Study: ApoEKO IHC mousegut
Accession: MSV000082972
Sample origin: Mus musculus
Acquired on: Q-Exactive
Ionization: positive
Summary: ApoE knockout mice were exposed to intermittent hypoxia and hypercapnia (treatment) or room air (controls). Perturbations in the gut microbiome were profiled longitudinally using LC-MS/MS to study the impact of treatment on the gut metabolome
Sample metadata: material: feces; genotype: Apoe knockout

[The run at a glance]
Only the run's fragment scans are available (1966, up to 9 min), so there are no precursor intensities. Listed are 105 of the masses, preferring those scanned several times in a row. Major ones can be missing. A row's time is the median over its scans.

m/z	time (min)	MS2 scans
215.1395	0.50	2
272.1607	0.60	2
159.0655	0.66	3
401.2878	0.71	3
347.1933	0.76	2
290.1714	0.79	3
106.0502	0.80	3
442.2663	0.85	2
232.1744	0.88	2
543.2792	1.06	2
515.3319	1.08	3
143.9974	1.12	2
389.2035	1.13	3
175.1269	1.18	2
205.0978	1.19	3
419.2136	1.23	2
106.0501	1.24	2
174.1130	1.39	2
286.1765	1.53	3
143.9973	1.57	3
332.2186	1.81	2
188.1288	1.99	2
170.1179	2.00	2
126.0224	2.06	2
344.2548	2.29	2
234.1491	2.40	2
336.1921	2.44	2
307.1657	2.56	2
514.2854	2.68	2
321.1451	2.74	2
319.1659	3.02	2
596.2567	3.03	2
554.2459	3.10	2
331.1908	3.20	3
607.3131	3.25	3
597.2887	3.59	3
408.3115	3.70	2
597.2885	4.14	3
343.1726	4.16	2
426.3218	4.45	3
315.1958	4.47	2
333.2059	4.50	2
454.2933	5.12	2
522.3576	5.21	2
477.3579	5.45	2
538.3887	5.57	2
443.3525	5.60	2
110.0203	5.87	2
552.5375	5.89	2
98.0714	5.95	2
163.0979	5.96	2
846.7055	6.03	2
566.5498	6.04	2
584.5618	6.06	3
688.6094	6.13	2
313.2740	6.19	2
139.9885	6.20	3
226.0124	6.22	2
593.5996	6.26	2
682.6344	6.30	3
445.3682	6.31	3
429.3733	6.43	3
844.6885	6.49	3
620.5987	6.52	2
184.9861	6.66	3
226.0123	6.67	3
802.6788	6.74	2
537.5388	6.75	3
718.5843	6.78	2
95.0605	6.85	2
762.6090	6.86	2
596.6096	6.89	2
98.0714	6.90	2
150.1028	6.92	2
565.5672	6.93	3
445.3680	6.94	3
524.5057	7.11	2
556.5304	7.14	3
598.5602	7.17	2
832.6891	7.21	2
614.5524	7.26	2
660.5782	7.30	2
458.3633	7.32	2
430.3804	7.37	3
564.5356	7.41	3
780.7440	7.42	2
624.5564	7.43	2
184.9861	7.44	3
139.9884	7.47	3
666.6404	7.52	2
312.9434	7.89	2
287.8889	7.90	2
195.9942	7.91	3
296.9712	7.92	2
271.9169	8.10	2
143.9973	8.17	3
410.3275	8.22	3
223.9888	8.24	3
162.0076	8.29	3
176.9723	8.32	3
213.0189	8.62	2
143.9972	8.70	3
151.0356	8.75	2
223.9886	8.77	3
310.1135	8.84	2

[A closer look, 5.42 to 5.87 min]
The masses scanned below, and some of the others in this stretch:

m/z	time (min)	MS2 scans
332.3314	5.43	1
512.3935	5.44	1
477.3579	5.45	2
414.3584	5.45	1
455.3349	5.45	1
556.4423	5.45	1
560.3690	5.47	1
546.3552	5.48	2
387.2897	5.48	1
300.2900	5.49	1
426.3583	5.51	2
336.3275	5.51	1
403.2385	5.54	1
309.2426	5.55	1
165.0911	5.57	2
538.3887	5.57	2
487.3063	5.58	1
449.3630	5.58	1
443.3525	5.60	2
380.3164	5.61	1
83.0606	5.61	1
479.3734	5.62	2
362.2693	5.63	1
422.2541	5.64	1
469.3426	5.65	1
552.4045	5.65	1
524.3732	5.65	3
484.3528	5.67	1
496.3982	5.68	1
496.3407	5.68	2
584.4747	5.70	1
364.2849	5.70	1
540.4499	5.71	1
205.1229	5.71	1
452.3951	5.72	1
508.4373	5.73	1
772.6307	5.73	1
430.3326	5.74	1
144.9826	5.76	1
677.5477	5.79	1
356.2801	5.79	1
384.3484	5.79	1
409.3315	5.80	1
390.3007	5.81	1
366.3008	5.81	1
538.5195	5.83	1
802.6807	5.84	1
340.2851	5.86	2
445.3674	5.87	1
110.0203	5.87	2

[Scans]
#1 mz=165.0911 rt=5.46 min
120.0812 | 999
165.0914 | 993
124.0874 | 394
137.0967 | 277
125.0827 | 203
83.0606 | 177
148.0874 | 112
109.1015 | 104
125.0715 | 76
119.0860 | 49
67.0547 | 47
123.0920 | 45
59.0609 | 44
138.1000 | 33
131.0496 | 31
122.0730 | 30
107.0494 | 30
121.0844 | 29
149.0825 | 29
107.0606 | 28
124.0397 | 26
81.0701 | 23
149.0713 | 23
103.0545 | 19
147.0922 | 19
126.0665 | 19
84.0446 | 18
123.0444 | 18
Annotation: Neutral losses: CO to 137.0967. Low-mass fragments fit 148.0874 C8H10N3+, 137.0967 C9H13O+, 125.0715 C6H9N2O+, 124.0874 C6H10N3+, 120.0812 C8H10N+, 109.1015 C8H13+.

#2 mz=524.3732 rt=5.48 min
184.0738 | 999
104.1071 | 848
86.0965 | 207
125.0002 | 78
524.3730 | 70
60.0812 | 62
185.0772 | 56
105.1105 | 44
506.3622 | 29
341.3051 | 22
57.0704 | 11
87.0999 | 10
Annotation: Fragments are those of a lysophosphatidylcholine. Mass fits LPC 18:0, C26H54NO7P, as [M+H]+.
Peak formulas, by exact mass:
60.0812 = C3H10N+
86.0965 = C5H12N+
104.1071 = C5H14NO+
125.0002 = C2H6O4P+
184.0738 = C5H15NO4P+
524.3730 = C26H55NO7P+ precursor

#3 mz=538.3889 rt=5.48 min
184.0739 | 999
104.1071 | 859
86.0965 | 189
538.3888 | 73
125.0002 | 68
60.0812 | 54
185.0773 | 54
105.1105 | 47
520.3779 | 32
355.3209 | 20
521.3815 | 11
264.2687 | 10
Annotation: lysophosphatidylcholine; LPC 19:0; C27H56NO7P; [M+H]+.
Peak formulas, by exact mass:
60.0812 = C3H10N+
86.0965 = C5H12N+
104.1071 = C5H14NO+
125.0002 = C2H6O4P+
184.0739 = C5H15NO4P+
538.3888 = C27H57NO7P+ precursor

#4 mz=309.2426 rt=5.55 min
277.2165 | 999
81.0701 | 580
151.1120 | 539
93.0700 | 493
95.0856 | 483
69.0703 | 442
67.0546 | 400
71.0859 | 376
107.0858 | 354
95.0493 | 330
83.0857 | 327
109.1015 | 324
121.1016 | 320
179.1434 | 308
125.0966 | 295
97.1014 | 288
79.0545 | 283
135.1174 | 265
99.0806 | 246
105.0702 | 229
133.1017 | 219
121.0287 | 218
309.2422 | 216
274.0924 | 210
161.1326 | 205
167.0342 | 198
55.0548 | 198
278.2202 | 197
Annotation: The ion is C19H33O3+. Estimated probability 1.00. Class: Fatty Acyls.
Peak formulas, by exact mass:
55.0548 = C4H7+
67.0546 = C5H7+
69.0703 = C5H9+
71.0859 = C5H11+
79.0545 = C6H7+
81.0701 = C6H9+
83.0857 = C6H11+
93.0700 = C7H9+
95.0493 = C6H7O+
95.0856 = C7H11+
97.1014 = C7H13+
99.0806 = C6H11O+
105.0702 = C8H9+
107.0858 = C8H11+
109.1015 = C8H13+
121.0287 = C7H5O2+
121.1016 = C9H13+ (C10H20O3 lost)
125.0966 = C8H13O+ (C11H20O2 lost)
133.1017 = C10H13+ (C9H20O3 lost)
135.1174 = C10H15+ (C9H18O3 lost)
151.1120 = C10H15O+ (C9H18O2 lost)
161.1326 = C12H17+ (C7H16O3 lost)
179.1434 = C12H19O+ (C7H14O2 lost)
277.2165 = C18H29O2+ (CH4O lost)
309.2422 = C19H33O3+ precursor

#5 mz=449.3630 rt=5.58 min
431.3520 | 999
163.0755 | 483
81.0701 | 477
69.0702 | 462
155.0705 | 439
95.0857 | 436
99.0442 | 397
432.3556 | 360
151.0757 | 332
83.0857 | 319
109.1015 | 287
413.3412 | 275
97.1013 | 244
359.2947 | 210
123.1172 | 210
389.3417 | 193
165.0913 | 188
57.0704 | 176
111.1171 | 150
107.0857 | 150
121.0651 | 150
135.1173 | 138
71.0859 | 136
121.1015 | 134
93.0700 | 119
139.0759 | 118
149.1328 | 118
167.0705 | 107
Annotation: The ion is best explained as C28H49O4+.
Peak formulas, by exact mass:
57.0704 = C4H9+
69.0702 = C5H9+
71.0859 = C5H11+
81.0701 = C6H9+
83.0857 = C6H11+
93.0700 = C7H9+
95.0857 = C7H11+
97.1013 = C7H13+
99.0442 = C5H7O2+
107.0857 = C8H11+
109.1015 = C8H13+
111.1171 = C8H15+
121.0651 = C8H9O+
121.1015 = C9H13+
123.1172 = C9H15+
135.1173 = C10H15+
139.0759 = C8H11O2+
149.1328 = C11H17+
151.0757 = C9H11O2+
155.0705 = C8H11O3+
163.0755 = C10H11O2+
165.0913 = C10H13O2+
167.0705 = C9H11O3+
359.2947 = C24H39O2+ (C4H10O2 lost)
389.3417 = C26H45O2+ (C2H4O2 lost)
413.3412 = C28H45O2+ (2 H2O lost)
431.3520 = C28H47O3+ (H2O lost)

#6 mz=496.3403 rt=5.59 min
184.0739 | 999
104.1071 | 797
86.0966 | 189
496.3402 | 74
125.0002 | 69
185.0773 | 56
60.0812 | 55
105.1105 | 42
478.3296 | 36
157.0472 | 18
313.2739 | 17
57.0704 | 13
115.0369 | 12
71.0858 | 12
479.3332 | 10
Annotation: lysophosphatidylcholine; LPC 16:0; C24H50NO7P; [M+H]+.
Peak formulas, by exact mass:
60.0812 = C3H10N+
86.0966 = C5H12N+
104.1071 = C5H14NO+
125.0002 = C2H6O4P+
184.0739 = C5H15NO4P+
496.3402 = C24H51NO7P+ precursor

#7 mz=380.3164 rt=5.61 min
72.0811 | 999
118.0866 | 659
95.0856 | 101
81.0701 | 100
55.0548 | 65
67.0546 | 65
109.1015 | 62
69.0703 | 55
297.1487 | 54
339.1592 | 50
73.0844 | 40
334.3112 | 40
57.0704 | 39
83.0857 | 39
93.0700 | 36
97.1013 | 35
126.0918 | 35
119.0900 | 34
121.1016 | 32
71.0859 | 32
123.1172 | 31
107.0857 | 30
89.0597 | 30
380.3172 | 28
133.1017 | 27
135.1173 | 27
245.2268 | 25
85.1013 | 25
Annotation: C23H42NO3+; most likely C23H41NO3 as [M+H]+. No structure assigned. Estimated probability 0.95.
Peak formulas, by exact mass:
55.0548 = C4H7+
67.0546 = C5H7+
69.0703 = C5H9+
72.0811 = C4H10N+
81.0701 = C6H9+
95.0856 = C7H11+
109.1015 = C8H13+
118.0866 = C5H12NO2+
334.3112 = C22H40NO+ (CH2O2 lost)
380.3172 = C23H42NO3+ precursor

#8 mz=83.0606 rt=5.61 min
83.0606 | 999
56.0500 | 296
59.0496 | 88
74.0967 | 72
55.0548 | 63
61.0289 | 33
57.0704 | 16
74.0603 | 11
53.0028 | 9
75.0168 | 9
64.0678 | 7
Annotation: The ion is C4H7N2+. Estimated probability 0.99. Class: Azoles. Possibly formed in the source.
Peak formulas, by exact mass:
56.0500 = C3H6N+ (HCN lost)
83.0606 = C4H7N2+ precursor

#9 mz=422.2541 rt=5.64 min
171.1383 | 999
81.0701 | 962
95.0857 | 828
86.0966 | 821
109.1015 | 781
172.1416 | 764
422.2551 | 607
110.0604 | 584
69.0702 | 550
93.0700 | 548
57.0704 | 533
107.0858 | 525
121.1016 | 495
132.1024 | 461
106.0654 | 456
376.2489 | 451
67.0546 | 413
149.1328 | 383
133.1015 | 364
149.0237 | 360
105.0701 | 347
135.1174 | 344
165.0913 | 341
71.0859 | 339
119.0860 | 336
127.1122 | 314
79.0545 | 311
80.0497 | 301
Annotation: The ion is C23H36NO6+. Estimated probability 0.93.
Peak formulas, by exact mass:
57.0704 = C4H9+
67.0546 = C5H7+
69.0702 = C5H9+
71.0859 = C5H11+
79.0545 = C6H7+
80.0497 = C5H6N+
81.0701 = C6H9+
86.0966 = C5H12N+
93.0700 = C7H9+
95.0857 = C7H11+
105.0701 = C8H9+
106.0654 = C7H8N+
107.0858 = C8H11+
109.1015 = C8H13+
110.0604 = C6H8NO+
119.0860 = C9H11+
121.1016 = C9H13+
127.1122 = C8H15O+
132.1024 = C6H14NO2+
133.1015 = C10H13+
135.1174 = C10H15+
149.0237 = C8H5O3+
149.1328 = C11H17+
165.0913 = C10H13O2+
171.1383 = C10H19O2+
376.2489 = C22H34NO4+ (CH2O2 lost)
422.2551 = C23H36NO6+ precursor

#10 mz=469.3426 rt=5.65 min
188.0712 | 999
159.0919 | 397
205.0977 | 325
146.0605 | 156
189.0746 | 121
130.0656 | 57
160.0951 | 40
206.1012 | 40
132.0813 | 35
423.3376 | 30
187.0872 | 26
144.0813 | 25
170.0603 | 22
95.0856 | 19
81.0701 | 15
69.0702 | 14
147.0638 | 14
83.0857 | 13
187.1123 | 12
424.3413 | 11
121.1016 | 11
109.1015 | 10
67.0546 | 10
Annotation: The ion is C29H45N2O3+. Estimated probability 1.00.
Peak formulas, by exact mass:
130.0656 = C9H8N+
146.0605 = C9H8NO+
159.0919 = C10H11N2+
188.0712 = C11H10NO2+
205.0977 = C11H13N2O2+

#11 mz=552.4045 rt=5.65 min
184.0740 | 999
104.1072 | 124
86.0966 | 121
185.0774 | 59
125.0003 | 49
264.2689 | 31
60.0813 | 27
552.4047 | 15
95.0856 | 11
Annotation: Fragments are those of a lysophosphatidylcholine. Mass fits LPC 20:0, C28H58NO7P, as [M+H]+.
Peak formulas, by exact mass:
86.0966 = C5H12N+
104.1072 = C5H14NO+
125.0003 = C2H6O4P+
184.0740 = C5H15NO4P+
552.4047 = C28H59NO7P+ precursor

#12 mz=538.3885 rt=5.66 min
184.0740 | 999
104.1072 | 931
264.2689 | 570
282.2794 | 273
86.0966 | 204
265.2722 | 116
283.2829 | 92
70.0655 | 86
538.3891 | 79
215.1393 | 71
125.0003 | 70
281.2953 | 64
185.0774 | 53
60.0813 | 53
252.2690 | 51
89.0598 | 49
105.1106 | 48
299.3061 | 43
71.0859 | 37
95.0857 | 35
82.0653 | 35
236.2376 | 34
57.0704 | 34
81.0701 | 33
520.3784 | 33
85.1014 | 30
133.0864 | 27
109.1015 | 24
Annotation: lysophosphatidylcholine; LPC 19:0; C27H56NO7P; [M+H]+.
Peak formulas, by exact mass:
60.0813 = C3H10N+
70.0655 = C4H8N+
86.0966 = C5H12N+
104.1072 = C5H14NO+
125.0003 = C2H6O4P+
184.0740 = C5H15NO4P+
252.2690 = C17H34N+
264.2689 = C18H34N+
282.2794 = C18H36NO+
538.3891 = C27H57NO7P+ precursor

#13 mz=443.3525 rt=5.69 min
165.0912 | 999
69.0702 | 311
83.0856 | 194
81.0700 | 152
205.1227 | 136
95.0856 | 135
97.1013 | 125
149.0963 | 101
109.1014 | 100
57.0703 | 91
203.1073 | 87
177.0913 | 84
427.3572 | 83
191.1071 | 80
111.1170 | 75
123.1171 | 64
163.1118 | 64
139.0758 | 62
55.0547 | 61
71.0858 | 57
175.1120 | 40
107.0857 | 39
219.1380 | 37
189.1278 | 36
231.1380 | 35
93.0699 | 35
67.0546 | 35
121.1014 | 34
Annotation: The ion is C29H47O3+. Estimated probability 1.00. Class: Prenol lipids.
Peak formulas, by exact mass:
55.0547 = C4H7+
57.0703 = C4H9+
69.0702 = C5H9+
71.0858 = C5H11+
81.0700 = C6H9+
83.0856 = C6H11+
95.0856 = C7H11+
97.1013 = C7H13+
109.1014 = C8H13+
111.1170 = C8H15+
123.1171 = C9H15+
139.0758 = C8H11O2+
149.0963 = C10H13O+
163.1118 = C11H15O+
165.0912 = C10H13O2+
175.1120 = C12H15O+
177.0913 = C11H13O2+
191.1071 = C12H15O2+
203.1073 = C13H15O2+
205.1227 = C13H17O2+

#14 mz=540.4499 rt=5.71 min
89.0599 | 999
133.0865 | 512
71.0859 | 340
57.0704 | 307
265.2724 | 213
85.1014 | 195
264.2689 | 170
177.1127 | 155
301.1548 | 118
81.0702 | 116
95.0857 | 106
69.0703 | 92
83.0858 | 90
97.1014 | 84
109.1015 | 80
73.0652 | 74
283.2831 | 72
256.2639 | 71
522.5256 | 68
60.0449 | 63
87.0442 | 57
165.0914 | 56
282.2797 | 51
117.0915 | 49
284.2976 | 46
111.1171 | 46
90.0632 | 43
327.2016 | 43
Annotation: C28H62NO8+; most likely C28H58O8 as [M+NH4]+. No structure assigned. Estimated probability 0.86.
Peak formulas, by exact mass:
57.0704 = C4H9+
69.0703 = C5H9+
71.0859 = C5H11+
73.0652 = C4H9O+
81.0702 = C6H9+
83.0858 = C6H11+
85.1014 = C6H13+
87.0442 = C4H7O2+
95.0857 = C7H11+
97.1014 = C7H13+
109.1015 = C8H13+
111.1171 = C8H15+
117.0915 = C6H13O2+
165.0914 = C10H13O2+
256.2639 = C16H34NO+
264.2689 = C18H34N+
282.2797 = C18H36NO+
327.2016 = C14H31O8+
Ranked candidates for C28H58O8 [M+NH4]+:
CCCCCCCCCCCCCCOCCOCCOCCOCCOCCOCCOCCO: 50%
something else: 50%

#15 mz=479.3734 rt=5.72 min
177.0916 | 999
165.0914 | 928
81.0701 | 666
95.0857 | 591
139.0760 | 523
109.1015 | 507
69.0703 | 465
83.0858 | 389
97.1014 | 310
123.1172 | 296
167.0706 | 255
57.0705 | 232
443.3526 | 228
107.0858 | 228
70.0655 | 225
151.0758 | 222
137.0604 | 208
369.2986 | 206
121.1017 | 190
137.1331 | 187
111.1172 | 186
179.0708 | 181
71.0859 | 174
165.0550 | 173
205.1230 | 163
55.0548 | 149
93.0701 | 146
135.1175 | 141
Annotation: Formula only (level 4): C29H50O5, [M+H]+.
Peak formulas, by exact mass:
55.0548 = C4H7+
57.0705 = C4H9+
69.0703 = C5H9+
71.0859 = C5H11+
81.0701 = C6H9+
83.0858 = C6H11+
93.0701 = C7H9+
95.0857 = C7H11+
97.1014 = C7H13+
107.0858 = C8H11+
109.1015 = C8H13+
111.1172 = C8H15+
121.1017 = C9H13+
123.1172 = C9H15+
135.1175 = C10H15+
137.0604 = C8H9O2+
137.1331 = C10H17+
139.0760 = C8H11O2+
151.0758 = C9H11O2+
165.0550 = C9H9O3+
165.0914 = C10H13O2+
167.0706 = C9H11O3+
177.0916 = C11H13O2+
179.0708 = C10H11O3+
205.1230 = C13H17O2+
443.3526 = C29H47O3+ (2 H2O lost)

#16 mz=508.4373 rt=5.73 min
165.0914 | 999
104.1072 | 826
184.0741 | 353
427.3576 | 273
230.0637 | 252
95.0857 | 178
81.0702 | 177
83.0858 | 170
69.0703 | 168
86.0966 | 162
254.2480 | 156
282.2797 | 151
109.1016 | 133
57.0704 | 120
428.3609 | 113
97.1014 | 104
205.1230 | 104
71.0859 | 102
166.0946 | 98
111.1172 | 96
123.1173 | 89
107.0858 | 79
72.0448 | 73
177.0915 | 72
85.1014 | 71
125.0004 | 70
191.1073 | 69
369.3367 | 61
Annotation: Low-mass fragments fit 123.1173 C9H15+, 111.1172 C8H15+, 109.1016 C8H13+, 107.0858 C8H11+, 104.1072 C5H14NO+, 97.1014 C7H13+, 95.0857 C7H11+, 86.0966 C5H12N+, 85.1014 C6H13+, 83.0858 C6H11+, 81.0702 C6H9+, 72.0448 C3H6NO+, 71.0859 C5H11+, 69.0703 C5H9+, 57.0704 C4H9+.

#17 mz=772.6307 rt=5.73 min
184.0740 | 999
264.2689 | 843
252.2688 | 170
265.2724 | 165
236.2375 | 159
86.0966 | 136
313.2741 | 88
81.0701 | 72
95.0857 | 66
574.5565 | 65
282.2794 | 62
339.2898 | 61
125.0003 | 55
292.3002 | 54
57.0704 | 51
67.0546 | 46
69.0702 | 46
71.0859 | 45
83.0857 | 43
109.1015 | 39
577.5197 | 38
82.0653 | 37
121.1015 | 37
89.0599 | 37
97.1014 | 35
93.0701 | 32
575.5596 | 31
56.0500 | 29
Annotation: Low-mass fragments fit 95.0857 C7H11+, 86.0966 C5H12N+, 81.0701 C6H9+, 57.0704 C4H9+.

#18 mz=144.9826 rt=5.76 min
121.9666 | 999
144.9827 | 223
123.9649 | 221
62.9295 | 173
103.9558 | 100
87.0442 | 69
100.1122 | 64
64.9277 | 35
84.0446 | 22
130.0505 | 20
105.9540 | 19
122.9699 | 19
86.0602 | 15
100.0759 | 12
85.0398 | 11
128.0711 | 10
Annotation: Likely inorganic or metal-containing ion. Estimated probability 0.80.

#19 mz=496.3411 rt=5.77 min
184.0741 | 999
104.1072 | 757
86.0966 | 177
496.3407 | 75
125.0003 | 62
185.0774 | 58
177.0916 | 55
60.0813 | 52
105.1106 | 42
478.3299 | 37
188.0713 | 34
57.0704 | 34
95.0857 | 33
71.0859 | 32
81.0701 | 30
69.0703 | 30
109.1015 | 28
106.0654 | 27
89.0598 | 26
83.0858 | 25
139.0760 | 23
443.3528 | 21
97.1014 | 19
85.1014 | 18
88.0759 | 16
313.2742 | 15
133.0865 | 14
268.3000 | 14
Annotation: Fragments are those of a lysophosphatidylcholine. Mass fits LPC 16:0, C24H50NO7P, as [M+H]+.
Peak formulas, by exact mass:
60.0813 = C3H10N+
86.0966 = C5H12N+
104.1072 = C5H14NO+
125.0003 = C2H6O4P+
177.0916 = C11H13O2+
184.0741 = C5H15NO4P+
496.3407 = C24H51NO7P+ precursor

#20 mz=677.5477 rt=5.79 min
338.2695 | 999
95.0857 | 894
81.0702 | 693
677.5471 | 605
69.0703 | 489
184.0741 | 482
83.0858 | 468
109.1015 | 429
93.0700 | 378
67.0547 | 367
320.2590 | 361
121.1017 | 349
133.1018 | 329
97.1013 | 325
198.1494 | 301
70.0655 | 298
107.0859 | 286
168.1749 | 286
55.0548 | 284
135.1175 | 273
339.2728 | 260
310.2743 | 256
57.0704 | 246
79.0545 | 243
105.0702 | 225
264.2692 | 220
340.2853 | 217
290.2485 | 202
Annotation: Low-mass fragments fit 168.1749 C11H22N+, 135.1175 C10H15+, 133.1018 C10H13+, 121.1017 C9H13+, 109.1015 C8H13+, 107.0859 C8H11+, 105.0702 C8H9+, 97.1013 C7H13+, 95.0857 C7H11+, 93.0700 C7H9+, 83.0858 C6H11+, 81.0702 C6H9+, 79.0545 C6H7+, 70.0655 C4H8N+, 69.0703 C5H9+, 67.0547 C5H7+, 57.0704 C4H9+, 55.0548 C4H7+. Ranked ion formulas (unconfirmed): C40H73N2O6+ 0.43.

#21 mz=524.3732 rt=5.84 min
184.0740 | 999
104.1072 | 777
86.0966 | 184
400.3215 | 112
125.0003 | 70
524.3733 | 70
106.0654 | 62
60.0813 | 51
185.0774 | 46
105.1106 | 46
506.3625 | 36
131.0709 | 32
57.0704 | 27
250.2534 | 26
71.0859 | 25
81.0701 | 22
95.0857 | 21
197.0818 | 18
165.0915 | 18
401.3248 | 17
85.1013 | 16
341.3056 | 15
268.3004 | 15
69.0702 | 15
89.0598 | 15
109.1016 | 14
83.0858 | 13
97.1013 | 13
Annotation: lysophosphatidylcholine; LPC 18:0; C26H54NO7P; [M+H]+. The spectrum gives chain length, not branching or attachment site.
Peak formulas, by exact mass:
60.0813 = C3H10N+
86.0966 = C5H12N+
104.1072 = C5H14NO+
106.0654 = C7H8N+
125.0003 = C2H6O4P+
184.0740 = C5H15NO4P+
524.3733 = C26H55NO7P+ precursor

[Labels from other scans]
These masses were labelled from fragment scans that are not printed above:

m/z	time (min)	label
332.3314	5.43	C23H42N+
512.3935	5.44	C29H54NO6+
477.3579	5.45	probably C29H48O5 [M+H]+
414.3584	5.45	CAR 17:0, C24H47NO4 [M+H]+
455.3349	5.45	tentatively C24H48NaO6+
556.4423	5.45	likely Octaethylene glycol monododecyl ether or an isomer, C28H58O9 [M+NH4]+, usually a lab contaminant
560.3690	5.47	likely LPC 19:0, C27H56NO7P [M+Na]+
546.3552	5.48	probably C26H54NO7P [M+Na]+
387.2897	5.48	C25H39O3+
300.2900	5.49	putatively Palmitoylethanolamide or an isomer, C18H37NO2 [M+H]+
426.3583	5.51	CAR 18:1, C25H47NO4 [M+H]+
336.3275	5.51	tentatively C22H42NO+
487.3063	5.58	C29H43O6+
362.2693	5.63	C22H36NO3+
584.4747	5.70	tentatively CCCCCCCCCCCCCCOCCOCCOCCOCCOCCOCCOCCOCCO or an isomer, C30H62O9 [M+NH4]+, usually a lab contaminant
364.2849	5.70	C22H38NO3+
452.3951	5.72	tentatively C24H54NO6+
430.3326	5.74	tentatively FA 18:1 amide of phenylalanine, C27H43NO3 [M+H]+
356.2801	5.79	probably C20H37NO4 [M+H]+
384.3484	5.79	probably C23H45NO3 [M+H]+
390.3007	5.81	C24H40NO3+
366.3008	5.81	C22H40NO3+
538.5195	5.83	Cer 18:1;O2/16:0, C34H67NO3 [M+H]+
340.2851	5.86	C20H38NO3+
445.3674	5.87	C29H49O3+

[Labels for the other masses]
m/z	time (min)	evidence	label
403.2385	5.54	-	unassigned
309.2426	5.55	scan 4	C19H33O3+
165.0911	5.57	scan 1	unassigned
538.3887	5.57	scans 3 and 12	LPC 19:0, C27H56NO7P [M+H]+
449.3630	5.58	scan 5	C28H49O4+
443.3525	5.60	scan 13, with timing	probably [M+H-2H2O]+ of the molecule that gives 479.3734 (C29H50O5)
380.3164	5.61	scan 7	probably C23H41NO3 [M+H]+
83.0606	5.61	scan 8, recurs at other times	C4H7N2+ (perhaps background, or a peak's tail)
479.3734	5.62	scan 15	probably C29H50O5 [M+H]+
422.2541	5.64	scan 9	C23H36NO6+
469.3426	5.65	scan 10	C29H45N2O3+
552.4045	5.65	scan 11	LPC 20:0, C28H58NO7P [M+H]+
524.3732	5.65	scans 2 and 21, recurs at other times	LPC 18:0, C26H54NO7P [M+H]+ (perhaps background, or a peak's tail)
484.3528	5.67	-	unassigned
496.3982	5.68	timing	probably [M+NH4]+ of the molecule that gives 479.3734 (C29H50O5)
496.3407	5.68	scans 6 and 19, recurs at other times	LPC 16:0, C24H50NO7P [M+H]+ (perhaps background, or a peak's tail)
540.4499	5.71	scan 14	probably C28H58O8 [M+NH4]+
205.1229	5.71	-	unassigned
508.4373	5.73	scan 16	unassigned
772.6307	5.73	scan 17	unassigned
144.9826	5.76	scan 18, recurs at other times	probably an inorganic or metal-containing ion (perhaps background, or a peak's tail)
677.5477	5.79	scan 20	unassigned
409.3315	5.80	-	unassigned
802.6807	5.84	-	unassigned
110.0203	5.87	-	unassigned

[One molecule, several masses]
- At 5.62 min, 3 masses probably come from one molecule, C29H50O5: 479.3734 [M+H]+, 496.3982 [M+NH4]+ and 443.3525 [M+H-2H2O]+.